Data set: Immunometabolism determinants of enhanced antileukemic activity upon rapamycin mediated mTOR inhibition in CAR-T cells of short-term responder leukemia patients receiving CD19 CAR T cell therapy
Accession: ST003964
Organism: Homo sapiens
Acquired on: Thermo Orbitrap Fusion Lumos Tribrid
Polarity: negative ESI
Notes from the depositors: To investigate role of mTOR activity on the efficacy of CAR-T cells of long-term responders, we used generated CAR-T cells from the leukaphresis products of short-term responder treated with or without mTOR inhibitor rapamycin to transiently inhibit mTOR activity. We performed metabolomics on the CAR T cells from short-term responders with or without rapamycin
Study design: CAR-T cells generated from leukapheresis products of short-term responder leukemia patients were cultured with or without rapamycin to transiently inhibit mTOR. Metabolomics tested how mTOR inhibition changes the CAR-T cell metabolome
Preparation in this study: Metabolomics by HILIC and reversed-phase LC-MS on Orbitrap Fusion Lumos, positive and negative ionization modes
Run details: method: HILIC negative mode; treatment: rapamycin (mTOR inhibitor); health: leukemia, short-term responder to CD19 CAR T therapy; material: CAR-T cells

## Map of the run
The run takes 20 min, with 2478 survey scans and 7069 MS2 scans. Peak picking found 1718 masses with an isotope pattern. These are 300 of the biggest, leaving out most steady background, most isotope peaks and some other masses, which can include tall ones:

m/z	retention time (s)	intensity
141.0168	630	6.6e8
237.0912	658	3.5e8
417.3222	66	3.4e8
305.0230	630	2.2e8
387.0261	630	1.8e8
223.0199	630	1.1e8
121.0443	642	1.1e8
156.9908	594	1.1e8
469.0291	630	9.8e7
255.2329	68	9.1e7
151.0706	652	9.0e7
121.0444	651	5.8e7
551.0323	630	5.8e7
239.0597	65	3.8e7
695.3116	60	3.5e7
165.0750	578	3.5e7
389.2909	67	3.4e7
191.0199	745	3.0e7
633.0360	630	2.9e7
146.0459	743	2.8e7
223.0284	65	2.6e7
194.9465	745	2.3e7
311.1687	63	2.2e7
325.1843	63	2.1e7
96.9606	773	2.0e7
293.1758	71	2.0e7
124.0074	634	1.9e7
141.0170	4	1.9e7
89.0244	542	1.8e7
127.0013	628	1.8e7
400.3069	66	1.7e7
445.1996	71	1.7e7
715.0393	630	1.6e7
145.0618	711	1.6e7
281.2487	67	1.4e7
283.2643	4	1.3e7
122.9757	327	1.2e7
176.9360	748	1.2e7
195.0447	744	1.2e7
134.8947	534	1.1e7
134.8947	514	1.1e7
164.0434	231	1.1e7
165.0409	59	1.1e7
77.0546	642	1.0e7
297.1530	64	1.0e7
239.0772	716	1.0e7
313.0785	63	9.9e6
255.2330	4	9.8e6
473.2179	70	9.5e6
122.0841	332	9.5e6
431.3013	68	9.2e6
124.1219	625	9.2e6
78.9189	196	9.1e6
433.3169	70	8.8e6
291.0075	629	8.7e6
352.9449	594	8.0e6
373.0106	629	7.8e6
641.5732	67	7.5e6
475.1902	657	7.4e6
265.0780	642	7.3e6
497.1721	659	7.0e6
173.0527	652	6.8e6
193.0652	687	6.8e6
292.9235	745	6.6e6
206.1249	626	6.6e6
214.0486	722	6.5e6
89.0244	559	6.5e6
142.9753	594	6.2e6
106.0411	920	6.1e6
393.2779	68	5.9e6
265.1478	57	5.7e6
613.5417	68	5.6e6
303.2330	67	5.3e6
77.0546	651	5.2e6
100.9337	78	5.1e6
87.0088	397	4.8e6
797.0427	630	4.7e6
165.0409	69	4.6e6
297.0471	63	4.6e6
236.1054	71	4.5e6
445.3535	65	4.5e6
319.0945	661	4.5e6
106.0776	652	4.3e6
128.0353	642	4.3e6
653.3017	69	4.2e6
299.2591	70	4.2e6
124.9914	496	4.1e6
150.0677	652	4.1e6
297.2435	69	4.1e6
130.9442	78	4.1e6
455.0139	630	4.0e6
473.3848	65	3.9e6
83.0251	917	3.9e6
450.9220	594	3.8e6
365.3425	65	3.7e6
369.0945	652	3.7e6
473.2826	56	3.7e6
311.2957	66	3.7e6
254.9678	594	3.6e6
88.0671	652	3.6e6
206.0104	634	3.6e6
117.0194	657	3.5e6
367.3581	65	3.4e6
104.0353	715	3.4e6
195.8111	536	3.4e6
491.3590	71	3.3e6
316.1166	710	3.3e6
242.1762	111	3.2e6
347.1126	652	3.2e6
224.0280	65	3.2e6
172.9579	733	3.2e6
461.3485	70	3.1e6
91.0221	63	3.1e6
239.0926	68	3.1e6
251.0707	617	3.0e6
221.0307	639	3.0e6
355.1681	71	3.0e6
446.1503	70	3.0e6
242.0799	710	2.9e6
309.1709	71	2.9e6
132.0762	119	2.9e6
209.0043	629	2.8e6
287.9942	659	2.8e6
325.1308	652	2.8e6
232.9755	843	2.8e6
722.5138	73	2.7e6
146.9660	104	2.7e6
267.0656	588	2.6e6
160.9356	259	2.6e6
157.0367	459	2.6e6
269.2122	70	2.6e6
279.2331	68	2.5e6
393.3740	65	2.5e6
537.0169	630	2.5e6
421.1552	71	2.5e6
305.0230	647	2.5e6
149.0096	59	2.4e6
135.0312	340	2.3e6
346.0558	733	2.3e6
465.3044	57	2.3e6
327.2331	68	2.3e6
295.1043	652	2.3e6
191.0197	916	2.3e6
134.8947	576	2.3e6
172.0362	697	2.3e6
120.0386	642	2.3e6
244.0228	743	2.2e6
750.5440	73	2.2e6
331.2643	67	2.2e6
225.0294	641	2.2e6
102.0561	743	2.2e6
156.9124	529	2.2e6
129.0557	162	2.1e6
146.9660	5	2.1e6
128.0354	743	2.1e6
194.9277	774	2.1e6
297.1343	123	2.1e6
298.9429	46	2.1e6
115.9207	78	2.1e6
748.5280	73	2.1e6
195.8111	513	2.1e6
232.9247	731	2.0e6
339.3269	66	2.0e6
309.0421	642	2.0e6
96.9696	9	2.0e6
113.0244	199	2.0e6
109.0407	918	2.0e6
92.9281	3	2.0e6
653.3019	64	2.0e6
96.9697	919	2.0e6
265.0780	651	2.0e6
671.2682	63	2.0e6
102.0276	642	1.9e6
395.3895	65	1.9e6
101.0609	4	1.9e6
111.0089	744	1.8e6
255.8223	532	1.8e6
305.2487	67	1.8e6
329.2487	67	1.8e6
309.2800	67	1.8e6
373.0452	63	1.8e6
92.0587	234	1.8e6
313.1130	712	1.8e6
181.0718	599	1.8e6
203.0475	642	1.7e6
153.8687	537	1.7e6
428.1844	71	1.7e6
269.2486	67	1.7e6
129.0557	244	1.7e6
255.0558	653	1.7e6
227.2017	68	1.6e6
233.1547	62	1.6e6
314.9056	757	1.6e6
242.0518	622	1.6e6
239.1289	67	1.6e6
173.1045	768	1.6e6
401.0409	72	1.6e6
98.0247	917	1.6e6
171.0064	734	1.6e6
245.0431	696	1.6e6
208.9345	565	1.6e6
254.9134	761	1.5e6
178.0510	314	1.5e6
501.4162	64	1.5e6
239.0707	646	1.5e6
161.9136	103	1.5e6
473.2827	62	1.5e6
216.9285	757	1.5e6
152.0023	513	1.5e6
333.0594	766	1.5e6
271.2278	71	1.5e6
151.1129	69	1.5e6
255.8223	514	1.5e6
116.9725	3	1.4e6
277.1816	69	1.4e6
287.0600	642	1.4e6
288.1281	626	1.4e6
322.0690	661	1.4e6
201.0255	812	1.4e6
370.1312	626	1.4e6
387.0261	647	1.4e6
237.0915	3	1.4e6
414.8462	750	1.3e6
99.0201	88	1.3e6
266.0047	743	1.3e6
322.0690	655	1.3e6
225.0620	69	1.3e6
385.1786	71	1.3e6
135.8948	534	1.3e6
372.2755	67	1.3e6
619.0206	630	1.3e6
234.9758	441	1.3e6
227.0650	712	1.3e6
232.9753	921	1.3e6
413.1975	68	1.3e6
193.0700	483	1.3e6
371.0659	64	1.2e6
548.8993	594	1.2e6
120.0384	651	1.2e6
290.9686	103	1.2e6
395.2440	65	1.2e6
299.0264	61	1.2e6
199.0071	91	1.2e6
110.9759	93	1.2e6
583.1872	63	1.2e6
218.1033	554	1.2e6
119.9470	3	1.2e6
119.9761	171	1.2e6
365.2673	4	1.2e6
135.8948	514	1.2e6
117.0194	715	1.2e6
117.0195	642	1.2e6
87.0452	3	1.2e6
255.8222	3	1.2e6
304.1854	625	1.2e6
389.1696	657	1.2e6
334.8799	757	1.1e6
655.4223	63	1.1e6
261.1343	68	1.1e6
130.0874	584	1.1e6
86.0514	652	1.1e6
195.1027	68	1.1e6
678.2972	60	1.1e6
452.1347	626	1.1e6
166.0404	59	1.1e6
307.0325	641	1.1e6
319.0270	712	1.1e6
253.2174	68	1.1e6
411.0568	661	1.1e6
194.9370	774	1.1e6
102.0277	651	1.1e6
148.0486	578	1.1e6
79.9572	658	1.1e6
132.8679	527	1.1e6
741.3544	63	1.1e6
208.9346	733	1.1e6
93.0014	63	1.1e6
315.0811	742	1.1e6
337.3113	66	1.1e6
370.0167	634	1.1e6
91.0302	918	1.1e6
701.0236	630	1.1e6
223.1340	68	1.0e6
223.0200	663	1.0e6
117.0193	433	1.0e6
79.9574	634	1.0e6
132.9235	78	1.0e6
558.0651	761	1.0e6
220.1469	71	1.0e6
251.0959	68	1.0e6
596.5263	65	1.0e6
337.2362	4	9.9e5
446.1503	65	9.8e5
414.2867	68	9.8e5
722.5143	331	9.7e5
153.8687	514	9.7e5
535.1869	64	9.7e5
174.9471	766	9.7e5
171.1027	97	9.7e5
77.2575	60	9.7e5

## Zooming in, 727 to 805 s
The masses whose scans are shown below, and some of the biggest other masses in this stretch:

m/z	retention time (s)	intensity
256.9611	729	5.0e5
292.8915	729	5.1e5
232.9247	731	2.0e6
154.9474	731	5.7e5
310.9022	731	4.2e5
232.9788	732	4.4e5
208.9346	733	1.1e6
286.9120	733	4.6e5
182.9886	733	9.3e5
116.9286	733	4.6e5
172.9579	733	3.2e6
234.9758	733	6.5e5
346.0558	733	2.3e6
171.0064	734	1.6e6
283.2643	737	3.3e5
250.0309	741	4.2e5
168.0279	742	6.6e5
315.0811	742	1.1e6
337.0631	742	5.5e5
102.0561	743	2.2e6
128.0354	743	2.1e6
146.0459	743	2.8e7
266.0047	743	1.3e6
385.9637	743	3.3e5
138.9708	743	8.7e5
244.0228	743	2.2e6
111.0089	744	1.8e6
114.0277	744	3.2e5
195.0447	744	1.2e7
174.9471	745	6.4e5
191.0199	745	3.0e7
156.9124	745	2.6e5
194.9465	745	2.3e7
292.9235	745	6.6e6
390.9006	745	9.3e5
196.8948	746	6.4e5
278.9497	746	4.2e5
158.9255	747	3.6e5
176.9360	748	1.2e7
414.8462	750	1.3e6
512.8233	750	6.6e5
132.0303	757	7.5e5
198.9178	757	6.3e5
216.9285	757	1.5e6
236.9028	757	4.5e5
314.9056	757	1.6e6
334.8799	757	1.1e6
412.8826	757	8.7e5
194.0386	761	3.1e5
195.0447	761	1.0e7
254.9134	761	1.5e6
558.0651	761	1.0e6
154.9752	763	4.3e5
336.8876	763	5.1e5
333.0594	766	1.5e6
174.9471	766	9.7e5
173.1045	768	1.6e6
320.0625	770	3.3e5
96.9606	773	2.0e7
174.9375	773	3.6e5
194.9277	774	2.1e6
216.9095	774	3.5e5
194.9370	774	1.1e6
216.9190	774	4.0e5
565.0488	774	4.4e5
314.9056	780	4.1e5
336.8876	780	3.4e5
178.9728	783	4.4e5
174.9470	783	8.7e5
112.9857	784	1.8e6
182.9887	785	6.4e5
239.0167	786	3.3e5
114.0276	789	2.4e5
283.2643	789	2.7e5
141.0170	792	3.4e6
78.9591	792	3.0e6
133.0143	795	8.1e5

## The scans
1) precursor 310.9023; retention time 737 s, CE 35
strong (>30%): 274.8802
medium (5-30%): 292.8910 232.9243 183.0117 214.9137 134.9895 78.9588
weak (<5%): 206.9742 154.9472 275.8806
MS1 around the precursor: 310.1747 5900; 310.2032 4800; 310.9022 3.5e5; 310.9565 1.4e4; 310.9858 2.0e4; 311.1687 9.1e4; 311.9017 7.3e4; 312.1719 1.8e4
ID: Reads as inorganic or metal-containing ion. Confidence 0.80.

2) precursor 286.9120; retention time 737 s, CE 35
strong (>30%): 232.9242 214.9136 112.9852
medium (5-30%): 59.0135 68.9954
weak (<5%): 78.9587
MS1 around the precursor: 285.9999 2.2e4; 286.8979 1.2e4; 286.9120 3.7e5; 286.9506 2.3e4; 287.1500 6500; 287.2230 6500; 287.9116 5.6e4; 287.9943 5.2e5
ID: Reads as inorganic or metal-containing ion. Confidence 0.80.

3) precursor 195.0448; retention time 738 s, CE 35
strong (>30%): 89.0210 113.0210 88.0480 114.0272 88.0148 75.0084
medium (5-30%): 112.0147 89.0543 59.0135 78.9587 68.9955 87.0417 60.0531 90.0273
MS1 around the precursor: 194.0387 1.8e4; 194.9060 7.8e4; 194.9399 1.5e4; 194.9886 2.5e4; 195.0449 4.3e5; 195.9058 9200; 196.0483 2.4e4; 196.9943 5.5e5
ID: Best ion formula, uncertain: C5H11N2O4S-. The call may need more than this one scan. Some main peaks are unassigned, so the spectrum may be mixed.

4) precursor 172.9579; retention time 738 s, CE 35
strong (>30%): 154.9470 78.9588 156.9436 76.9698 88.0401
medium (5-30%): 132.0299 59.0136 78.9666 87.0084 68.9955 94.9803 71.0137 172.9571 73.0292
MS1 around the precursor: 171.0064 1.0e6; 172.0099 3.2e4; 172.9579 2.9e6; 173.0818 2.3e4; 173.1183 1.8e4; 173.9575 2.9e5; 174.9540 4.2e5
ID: Reads as inorganic or metal-containing ion. Confidence 0.80.

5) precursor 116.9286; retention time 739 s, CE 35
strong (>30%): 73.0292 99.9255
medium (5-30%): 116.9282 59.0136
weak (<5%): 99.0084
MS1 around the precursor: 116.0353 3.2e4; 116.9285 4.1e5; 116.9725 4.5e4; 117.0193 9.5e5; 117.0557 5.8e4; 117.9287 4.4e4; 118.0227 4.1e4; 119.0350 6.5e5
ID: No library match. No formula scored well. The spectrum may be mixed.

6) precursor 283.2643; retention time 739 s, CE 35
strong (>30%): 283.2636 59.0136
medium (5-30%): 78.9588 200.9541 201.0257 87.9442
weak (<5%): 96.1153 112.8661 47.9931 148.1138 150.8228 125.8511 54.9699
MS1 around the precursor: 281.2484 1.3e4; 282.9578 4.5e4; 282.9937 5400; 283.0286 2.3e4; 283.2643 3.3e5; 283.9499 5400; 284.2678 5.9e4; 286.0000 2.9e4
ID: [M-H]- of C18H36O2; a weak lead is stearic acid, CCCCCCCCCCCCCCCCCC(=O)O or something close to it.

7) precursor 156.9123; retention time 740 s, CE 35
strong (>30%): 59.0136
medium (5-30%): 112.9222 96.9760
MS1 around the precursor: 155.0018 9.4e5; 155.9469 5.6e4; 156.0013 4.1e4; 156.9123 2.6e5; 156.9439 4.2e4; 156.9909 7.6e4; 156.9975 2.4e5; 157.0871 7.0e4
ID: Reads as inorganic or metal-containing ion. This scan alone may not settle the call. Confidence 0.78. The spectrum may be mixed.

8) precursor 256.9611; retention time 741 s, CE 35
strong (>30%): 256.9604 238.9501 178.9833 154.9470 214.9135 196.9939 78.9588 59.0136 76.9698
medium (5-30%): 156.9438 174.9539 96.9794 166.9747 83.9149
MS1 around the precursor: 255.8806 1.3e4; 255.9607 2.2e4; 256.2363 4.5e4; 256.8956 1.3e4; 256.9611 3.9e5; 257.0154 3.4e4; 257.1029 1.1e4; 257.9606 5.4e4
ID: Reads as inorganic or metal-containing ion. Confidence 0.80.

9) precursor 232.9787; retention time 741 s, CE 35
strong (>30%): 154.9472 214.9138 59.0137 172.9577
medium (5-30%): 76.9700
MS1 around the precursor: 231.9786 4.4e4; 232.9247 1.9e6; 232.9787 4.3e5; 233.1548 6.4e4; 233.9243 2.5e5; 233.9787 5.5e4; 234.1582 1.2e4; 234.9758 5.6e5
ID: Reads as inorganic or metal-containing ion. Confidence 0.80. The spectrum may be mixed.

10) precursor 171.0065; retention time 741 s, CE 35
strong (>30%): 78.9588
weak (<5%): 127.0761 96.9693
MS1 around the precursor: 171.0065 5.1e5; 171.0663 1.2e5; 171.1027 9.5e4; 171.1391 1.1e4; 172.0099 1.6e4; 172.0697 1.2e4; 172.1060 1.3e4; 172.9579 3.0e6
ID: Ion C3H8O6P-, likely [M-H]- of C3H9O6P; structure open. This scan alone may not settle the call. Confidence 0.93.
Candidates for C3H9O6P [M-H]-, with the chance of each:
Glycerol 3-phosphate, O=P(O)(O)OCC(O)CO: 0.29
Glycerol 2-phosphate, O=P(O)(O)OC(CO)CO: 0.12
1,1-dihydroxypropan-2-yl dihydrogen phosphate, CC(OP(=O)(O)O)C(O)O: 0.03
none of these: 0.56
Fragment ions:
78.9588 O3P- (C3H8O3 lost)
96.9693 H2O4P- (C3H6O2 lost)

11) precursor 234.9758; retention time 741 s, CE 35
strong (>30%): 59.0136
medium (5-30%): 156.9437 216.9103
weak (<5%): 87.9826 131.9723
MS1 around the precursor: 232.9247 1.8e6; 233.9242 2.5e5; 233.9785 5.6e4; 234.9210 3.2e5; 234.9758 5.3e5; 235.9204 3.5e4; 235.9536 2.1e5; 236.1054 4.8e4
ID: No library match. Formula candidates: C6H4ClN2O6-, score 0.24. Fragments with one fitting formula: 59.0136 C2H3O2-.

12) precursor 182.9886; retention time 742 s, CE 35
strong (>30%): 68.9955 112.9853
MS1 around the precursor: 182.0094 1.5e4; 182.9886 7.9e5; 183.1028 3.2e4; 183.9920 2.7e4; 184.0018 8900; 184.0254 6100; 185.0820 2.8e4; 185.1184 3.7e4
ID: Best ion formula, uncertain: C3HF6O2-. Confidence 0.86.
Fragment ions:
68.9955 CF3-
112.9853 C2F3O2- (CHF3 lost)

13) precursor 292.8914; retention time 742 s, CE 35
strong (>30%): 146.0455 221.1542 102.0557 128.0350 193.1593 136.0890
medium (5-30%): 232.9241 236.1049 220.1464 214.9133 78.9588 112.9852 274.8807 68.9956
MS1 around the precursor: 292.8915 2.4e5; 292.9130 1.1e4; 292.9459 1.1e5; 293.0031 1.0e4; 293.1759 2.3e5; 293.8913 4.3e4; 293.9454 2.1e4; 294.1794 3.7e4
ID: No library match. No formula scored well. The spectrum may be mixed.

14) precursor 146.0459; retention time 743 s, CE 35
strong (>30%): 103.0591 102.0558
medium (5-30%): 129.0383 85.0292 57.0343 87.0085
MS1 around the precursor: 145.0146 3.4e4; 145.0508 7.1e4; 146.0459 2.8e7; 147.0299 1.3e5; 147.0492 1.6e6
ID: The ion is C5H8NO4-. Some main peaks are unassigned, so the spectrum may be mixed.

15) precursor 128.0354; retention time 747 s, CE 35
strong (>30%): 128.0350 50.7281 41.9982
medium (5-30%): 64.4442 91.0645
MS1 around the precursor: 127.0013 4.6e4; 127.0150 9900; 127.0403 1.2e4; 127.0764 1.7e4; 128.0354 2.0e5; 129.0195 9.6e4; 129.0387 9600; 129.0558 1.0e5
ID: The ion is C5H6NO3-. This scan alone may not settle the call.

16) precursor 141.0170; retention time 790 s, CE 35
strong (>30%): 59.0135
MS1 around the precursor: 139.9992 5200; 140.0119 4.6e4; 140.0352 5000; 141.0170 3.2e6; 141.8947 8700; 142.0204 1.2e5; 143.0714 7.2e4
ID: The ion is C4H6NaO4-. Another ion of the same compound would help confirm this. Confidence 0.94.
Fragment ions:
59.0135 C2H3O2- (C2H3NaO2 lost)

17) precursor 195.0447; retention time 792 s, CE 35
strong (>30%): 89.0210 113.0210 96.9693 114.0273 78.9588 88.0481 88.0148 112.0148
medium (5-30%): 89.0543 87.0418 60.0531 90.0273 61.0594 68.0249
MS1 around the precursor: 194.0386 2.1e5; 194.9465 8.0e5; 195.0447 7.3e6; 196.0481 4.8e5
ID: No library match. No formula scored well. Fragments with one fitting formula: 68.0249 C2H2N3-.

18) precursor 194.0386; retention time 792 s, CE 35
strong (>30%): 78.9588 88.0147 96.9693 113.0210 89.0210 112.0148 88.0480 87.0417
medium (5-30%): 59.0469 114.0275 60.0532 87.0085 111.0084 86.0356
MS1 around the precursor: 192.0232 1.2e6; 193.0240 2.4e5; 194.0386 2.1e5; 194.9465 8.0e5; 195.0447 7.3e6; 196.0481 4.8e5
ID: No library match. No formula scored well.

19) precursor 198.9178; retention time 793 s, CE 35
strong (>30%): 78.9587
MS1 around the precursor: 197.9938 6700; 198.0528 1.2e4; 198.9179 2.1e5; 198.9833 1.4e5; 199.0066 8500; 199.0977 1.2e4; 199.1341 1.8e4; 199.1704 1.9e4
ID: Reads as inorganic or metal-containing ion. Confidence 0.65.

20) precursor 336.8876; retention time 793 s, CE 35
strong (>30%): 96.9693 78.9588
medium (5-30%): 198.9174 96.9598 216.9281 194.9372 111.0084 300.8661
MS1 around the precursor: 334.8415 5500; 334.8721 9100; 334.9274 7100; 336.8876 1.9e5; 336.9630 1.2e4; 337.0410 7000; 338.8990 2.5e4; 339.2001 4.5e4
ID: Reads as inorganic or metal-containing ion. Confidence 0.80.

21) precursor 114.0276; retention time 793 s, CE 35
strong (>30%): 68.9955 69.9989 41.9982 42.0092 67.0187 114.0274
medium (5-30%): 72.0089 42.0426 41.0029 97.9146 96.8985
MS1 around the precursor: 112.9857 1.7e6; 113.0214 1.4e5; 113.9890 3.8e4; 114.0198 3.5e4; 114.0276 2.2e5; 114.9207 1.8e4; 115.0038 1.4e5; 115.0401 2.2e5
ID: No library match. No formula scored well.

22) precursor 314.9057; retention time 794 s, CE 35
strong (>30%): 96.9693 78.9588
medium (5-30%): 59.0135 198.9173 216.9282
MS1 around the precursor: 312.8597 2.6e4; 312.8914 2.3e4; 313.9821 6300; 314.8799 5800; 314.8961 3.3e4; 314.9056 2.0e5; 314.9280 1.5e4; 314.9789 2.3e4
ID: Reads as inorganic or metal-containing ion. Confidence 0.80.

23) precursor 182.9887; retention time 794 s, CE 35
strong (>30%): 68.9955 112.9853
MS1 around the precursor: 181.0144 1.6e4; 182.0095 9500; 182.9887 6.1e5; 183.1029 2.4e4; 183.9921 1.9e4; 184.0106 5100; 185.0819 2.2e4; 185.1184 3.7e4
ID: The ion is C3HF6O2-. This scan alone may not settle the call. Confidence 0.93.
Fragment ions:
68.9955 CF3-
112.9853 C2F3O2- (CHF3 lost)

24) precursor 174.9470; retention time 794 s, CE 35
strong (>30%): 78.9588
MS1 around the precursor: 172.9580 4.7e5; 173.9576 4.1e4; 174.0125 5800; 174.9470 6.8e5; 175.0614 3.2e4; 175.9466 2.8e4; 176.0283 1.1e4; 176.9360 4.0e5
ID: Reads as inorganic or metal-containing ion. This scan alone may not settle the call. Confidence 0.78.

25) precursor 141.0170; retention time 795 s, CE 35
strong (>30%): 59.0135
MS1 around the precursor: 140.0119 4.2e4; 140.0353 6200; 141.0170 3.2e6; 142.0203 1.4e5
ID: Likely salt cluster ion: C4H6O4Na-. This scan alone may not settle the call. Confidence 0.95.

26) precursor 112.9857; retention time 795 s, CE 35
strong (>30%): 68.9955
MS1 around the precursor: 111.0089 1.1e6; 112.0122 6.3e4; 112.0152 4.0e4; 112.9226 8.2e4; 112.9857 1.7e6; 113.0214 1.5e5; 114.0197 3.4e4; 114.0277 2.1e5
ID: [M-H]- of C2HF3O2; a weak lead is Trifluoroacetic acid, O=C(O)C(F)(F)F or something close to it. Confidence 0.52.
Candidates for C2HF3O2 [M-H]-, with the chance of each:
Trifluoroacetic acid, O=C(O)C(F)(F)F: 0.49
none of these: 0.51
Fragment ions:
68.9955 CF3- (CO2 lost)

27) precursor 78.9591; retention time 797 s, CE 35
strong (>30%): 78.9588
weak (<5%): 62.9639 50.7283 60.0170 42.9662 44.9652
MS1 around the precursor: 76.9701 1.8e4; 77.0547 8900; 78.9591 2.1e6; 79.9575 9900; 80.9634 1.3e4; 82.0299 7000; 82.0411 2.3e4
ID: Reads as inorganic or metal-containing ion. Confidence 0.65.

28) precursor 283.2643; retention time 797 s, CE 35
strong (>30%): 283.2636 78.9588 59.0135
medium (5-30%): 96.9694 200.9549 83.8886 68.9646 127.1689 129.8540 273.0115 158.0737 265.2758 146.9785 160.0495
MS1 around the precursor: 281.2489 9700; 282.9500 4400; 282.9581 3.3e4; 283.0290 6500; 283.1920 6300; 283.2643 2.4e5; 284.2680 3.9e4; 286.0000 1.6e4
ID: The ion is C18H35O2-.

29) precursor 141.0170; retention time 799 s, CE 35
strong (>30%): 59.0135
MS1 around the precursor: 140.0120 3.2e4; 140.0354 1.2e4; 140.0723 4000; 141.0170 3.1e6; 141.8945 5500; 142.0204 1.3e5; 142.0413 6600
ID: Likely salt cluster ion: C4H6O4Na-. This scan alone may not settle the call. Confidence 0.95.

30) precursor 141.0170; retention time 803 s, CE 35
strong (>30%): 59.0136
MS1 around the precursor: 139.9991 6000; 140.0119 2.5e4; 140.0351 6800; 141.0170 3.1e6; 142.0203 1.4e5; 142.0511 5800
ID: Likely salt cluster ion: C4H6O4Na-. This scan alone may not settle the call. Confidence 0.95.

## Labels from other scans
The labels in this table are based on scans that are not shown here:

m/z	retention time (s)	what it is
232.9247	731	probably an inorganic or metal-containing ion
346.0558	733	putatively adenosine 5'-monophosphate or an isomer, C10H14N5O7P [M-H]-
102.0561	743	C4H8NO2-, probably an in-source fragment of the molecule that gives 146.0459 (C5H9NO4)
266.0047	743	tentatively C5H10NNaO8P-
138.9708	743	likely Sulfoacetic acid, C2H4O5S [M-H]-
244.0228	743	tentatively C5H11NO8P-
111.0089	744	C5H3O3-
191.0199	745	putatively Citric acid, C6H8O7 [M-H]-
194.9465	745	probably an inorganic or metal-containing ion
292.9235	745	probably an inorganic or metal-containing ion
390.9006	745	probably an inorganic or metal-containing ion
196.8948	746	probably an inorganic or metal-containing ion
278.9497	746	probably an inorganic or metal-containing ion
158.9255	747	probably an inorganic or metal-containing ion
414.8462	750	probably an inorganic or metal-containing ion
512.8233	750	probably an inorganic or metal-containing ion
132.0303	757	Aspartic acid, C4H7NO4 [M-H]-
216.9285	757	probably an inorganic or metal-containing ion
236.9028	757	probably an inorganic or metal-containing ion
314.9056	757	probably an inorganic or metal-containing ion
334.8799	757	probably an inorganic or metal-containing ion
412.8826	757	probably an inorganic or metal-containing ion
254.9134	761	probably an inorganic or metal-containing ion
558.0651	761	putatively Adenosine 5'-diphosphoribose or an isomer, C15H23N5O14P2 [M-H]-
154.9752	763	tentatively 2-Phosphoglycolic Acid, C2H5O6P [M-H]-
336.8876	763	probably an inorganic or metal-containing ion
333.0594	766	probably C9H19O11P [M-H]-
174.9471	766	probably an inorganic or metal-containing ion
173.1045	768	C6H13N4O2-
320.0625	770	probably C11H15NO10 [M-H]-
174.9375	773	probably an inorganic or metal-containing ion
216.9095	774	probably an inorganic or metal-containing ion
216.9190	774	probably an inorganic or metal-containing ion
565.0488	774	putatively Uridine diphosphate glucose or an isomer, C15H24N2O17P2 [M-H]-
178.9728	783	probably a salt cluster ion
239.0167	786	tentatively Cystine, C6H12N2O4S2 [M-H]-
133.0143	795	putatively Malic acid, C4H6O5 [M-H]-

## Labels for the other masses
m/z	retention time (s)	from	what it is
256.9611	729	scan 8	probably an inorganic or metal-containing ion
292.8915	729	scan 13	no label
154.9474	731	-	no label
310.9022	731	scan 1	probably an inorganic or metal-containing ion
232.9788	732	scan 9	probably an inorganic or metal-containing ion
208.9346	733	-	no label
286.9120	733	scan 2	probably an inorganic or metal-containing ion
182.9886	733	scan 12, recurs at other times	tentatively C3HF6O2- (perhaps background, or a peak's tail)
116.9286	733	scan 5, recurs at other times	no label (perhaps background, or a peak's tail)
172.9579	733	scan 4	probably an inorganic or metal-containing ion
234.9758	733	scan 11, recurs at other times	no label (perhaps background, or a peak's tail)
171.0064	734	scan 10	probably C3H9O6P [M-H]-
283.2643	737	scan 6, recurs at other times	tentatively stearic acid or an isomer, C18H36O2 [M-H]- (perhaps background, or a peak's tail)
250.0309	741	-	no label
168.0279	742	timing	probably [M+Na-2H]- of the molecule that gives 146.0459 (C5H9NO4)
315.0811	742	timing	probably [2M+Na-2H]- of the molecule that gives 146.0459 (C5H9NO4)
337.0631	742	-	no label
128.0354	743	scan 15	probably C5H6NO3-
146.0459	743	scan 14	probably C5H8NO4- (the spectrum may be mixed), which with 168.0279, 315.0811 and 102.0561 fits [M-H]- of C5H9NO4
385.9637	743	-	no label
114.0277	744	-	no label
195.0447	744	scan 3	tentatively C5H11N2O4S- (the spectrum may be mixed)
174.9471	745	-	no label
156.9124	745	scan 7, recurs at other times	probably an inorganic or metal-containing ion (perhaps background, or a peak's tail)
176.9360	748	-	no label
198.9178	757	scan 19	probably an inorganic or metal-containing ion
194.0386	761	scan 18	no label
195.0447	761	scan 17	no label
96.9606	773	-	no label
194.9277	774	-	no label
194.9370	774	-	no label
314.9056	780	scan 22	probably an inorganic or metal-containing ion
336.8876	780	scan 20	probably an inorganic or metal-containing ion
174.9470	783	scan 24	probably an inorganic or metal-containing ion
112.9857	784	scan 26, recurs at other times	tentatively Trifluoroacetic acid or an isomer, C2HF3O2 [M-H]-, usually a lab contaminant (perhaps background, or a peak's tail)
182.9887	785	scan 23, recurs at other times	probably C3HF6O2- (perhaps background, or a peak's tail)
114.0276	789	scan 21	no label
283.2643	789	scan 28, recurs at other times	probably C18H35O2- (perhaps background, or a peak's tail)
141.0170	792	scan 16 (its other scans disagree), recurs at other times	probably C4H6NaO4- (perhaps background, or a peak's tail)
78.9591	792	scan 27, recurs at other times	probably an inorganic or metal-containing ion (perhaps background, or a peak's tail)

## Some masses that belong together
- At 743 s, 4 masses probably come from one molecule, C5H9NO4: 146.0459 [M-H]-, 168.0279 [M+Na-2H]-, 315.0811 [2M+Na-2H]- and 102.0561 fragment.